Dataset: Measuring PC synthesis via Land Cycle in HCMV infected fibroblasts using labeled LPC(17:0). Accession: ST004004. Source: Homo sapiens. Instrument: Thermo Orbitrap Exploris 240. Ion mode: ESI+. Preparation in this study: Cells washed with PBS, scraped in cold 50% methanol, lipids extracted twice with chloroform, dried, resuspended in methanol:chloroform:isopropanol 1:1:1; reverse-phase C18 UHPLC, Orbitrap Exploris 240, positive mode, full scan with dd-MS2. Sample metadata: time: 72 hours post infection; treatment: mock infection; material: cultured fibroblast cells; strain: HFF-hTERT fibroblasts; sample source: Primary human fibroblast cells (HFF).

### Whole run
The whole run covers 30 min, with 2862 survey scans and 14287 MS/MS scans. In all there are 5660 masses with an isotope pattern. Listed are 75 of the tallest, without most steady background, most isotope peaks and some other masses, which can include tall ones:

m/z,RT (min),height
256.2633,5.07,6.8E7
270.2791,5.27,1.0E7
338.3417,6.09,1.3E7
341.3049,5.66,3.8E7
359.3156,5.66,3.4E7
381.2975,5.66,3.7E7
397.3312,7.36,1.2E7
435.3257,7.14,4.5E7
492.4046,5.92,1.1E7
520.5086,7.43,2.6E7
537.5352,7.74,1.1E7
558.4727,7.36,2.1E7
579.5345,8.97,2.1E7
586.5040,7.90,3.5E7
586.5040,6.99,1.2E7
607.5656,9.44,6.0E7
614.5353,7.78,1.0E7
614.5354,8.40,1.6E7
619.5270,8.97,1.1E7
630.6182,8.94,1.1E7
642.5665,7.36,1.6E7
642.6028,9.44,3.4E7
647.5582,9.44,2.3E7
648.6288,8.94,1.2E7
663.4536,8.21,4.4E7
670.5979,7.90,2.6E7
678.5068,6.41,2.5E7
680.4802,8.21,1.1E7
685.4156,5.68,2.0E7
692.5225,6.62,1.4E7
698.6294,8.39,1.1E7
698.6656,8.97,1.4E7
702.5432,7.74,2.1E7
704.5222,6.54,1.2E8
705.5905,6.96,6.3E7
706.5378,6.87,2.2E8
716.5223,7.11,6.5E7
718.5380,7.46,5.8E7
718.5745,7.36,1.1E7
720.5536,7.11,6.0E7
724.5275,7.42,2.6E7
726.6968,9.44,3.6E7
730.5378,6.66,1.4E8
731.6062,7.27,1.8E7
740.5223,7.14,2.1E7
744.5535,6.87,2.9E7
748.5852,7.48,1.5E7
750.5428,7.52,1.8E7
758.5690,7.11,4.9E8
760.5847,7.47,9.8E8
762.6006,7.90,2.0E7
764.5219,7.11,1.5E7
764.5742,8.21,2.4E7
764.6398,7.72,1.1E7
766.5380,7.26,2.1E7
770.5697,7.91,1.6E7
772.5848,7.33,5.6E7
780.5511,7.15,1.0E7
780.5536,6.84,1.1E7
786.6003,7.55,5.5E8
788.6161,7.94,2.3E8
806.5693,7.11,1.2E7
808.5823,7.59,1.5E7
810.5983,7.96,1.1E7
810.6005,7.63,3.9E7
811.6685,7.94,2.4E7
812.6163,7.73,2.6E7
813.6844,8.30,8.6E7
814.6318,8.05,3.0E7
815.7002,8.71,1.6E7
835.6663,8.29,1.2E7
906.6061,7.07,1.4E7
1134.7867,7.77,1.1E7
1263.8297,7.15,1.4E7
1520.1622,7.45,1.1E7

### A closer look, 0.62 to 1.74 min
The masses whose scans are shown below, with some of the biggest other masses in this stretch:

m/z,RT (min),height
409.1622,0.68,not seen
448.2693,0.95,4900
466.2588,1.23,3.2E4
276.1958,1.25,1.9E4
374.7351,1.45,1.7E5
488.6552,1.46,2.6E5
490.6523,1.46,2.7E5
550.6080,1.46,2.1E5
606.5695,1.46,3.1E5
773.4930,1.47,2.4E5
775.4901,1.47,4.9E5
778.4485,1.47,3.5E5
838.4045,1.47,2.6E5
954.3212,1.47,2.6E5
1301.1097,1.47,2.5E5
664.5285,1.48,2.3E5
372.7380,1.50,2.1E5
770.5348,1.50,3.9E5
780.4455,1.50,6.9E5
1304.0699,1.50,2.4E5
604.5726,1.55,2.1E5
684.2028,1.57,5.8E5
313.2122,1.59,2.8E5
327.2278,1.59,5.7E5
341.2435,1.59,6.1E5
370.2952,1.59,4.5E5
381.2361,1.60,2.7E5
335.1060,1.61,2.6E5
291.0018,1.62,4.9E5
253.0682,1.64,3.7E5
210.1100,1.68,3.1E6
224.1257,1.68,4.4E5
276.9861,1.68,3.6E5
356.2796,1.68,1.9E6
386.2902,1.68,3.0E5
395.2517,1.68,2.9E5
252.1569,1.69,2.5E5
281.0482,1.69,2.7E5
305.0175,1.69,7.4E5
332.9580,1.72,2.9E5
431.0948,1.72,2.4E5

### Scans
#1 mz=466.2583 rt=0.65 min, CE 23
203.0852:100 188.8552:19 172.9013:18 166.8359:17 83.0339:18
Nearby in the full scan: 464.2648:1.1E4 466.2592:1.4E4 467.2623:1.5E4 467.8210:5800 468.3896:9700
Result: Unassigned.

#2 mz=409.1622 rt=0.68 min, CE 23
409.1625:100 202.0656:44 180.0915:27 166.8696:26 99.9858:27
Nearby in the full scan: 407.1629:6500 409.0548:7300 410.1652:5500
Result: Tentative composition C22H26NaO6+.

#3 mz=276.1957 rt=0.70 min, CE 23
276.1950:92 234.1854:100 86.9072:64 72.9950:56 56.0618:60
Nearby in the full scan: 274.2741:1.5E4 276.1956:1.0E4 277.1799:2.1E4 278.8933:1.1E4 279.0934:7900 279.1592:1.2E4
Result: The ion is C17H26NO2+.
Annotated peaks: m/z 276.1950 C17H26NO2+ precursor; m/z 234.1854 C15H24NO+

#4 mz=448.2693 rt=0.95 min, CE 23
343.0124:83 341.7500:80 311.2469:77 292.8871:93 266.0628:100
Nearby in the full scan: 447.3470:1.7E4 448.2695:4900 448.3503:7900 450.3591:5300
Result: Tentative composition C25H38NO6+. Much of the strong signal is not assigned to this ion. The spectrum may be mixed.

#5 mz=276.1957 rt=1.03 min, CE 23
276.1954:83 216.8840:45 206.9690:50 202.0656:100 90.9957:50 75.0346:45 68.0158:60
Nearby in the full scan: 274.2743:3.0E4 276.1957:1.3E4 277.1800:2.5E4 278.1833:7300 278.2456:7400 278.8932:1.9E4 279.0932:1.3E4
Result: Tentative composition C17H26NO2+. Much of the strong signal is not assigned to this ion.

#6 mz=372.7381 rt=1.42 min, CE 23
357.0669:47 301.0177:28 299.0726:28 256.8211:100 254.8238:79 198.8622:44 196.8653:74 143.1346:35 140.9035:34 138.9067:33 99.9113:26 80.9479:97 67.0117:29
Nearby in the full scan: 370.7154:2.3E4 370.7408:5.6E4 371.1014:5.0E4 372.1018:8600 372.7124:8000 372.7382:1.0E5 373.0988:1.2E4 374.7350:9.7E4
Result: Likely inorganic or metal-containing ion. A better scan would help confirm this.

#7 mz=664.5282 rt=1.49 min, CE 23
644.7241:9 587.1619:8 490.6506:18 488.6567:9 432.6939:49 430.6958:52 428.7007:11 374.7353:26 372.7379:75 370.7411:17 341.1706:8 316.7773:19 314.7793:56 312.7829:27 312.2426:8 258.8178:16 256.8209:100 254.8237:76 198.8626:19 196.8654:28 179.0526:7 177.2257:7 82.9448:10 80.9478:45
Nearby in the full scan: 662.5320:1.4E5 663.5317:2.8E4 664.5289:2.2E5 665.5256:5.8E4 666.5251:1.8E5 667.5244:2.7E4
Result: Likely inorganic or metal-containing ion.

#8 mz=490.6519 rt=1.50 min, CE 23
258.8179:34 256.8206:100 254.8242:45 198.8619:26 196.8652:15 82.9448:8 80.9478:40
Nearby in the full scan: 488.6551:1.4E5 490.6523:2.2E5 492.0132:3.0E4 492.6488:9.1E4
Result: Likely inorganic or metal-containing ion.

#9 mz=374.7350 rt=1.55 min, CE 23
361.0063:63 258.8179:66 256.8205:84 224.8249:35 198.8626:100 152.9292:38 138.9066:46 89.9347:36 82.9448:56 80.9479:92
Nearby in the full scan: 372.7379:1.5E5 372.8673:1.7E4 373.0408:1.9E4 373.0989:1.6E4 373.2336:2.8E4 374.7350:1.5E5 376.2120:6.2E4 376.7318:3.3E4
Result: Likely inorganic or metal-containing ion.

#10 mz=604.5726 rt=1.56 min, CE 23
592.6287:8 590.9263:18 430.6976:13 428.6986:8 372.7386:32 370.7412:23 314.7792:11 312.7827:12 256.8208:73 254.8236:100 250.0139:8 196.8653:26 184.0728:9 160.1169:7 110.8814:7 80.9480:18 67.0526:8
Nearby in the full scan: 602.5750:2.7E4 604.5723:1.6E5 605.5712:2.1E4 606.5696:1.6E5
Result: Likely inorganic or metal-containing ion.

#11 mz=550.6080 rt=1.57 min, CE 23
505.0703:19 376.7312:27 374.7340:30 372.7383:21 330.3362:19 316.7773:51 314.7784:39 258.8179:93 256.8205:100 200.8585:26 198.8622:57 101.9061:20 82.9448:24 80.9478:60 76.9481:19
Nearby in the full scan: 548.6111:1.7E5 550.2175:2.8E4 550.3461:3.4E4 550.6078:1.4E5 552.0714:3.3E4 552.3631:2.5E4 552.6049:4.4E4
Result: Likely inorganic or metal-containing ion.

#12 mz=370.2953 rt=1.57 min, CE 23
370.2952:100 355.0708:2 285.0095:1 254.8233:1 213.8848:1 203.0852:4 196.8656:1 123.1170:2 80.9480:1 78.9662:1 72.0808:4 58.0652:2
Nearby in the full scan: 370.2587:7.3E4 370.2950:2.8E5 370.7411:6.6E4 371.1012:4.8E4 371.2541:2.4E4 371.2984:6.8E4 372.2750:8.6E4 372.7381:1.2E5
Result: Tentative composition C21H40NO4+.

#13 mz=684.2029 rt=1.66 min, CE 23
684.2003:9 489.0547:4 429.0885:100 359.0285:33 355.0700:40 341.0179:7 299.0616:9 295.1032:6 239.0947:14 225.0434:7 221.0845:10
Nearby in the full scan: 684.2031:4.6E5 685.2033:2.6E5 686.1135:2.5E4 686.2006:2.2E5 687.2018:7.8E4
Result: Likely siloxane background ion.

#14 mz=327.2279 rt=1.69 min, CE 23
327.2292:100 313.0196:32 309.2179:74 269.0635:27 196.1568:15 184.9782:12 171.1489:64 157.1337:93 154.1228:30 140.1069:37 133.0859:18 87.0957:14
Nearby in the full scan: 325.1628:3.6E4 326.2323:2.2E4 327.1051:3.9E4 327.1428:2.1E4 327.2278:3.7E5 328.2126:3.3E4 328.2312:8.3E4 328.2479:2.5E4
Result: Tentative composition C17H31N2O4+.
Annotated peaks: m/z 327.2292 C17H31N2O4+ precursor; m/z 309.2179 C17H29N2O3+; m/z 171.1489 C9H19N2O+; m/z 157.1337 C8H17N2O+; m/z 154.1228 C9H16NO+; m/z 140.1069 C8H14NO+

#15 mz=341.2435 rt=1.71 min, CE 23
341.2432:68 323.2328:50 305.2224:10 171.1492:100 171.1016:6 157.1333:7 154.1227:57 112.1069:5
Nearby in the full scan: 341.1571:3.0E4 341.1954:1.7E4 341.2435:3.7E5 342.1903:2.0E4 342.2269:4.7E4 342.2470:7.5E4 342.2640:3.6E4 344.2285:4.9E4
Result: Ion C18H33N2O4+, likely [M+H]+ of C18H32N2O4; structure open.
Annotated peaks: m/z 341.2432 C18H33N2O4+ precursor; m/z 323.2328 C18H31N2O3+; m/z 305.2224 C18H29N2O2+; m/z 171.1492 C9H19N2O+; m/z 171.1016 C9H15O3+; m/z 157.1333 C8H17N2O+; m/z 154.1227 C9H16NO+

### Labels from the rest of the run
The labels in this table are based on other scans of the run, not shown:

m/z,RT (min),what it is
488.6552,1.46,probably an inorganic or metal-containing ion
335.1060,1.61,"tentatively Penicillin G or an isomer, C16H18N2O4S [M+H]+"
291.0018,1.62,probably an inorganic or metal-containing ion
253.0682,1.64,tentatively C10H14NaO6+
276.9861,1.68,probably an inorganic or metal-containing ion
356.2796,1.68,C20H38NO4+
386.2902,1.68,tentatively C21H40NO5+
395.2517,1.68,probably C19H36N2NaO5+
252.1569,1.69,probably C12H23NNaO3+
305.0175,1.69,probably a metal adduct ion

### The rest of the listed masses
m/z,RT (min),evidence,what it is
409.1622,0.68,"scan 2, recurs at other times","tentatively C22H26NaO6+ (not in the survey scan, so doubtful) (perhaps background, or a peak's tail)"
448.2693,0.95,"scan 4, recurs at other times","tentatively C25H38NO6+ (the spectrum may be mixed) (perhaps background, or a peak's tail)"
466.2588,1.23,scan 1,unknown
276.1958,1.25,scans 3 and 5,C17H26NO2+
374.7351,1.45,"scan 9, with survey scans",probably an isotope peak of 372.7380
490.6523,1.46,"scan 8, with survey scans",probably an isotope peak of 488.6552
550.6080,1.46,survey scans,probably an isotope peak of 548.6108
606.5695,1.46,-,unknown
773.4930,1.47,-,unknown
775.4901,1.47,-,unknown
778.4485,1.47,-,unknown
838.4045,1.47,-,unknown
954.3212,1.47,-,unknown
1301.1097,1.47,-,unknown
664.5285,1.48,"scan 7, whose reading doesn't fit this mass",unknown
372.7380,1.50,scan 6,probably an inorganic or metal-containing ion
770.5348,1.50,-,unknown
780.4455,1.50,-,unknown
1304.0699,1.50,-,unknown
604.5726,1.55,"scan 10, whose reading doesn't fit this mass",unknown
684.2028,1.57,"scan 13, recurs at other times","probably a siloxane background ion (perhaps background, or a peak's tail)"
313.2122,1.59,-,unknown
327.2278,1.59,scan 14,tentatively C17H31N2O4+
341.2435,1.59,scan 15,probably C18H32N2O4 [M+H]+
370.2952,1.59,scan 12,tentatively C21H40NO4+
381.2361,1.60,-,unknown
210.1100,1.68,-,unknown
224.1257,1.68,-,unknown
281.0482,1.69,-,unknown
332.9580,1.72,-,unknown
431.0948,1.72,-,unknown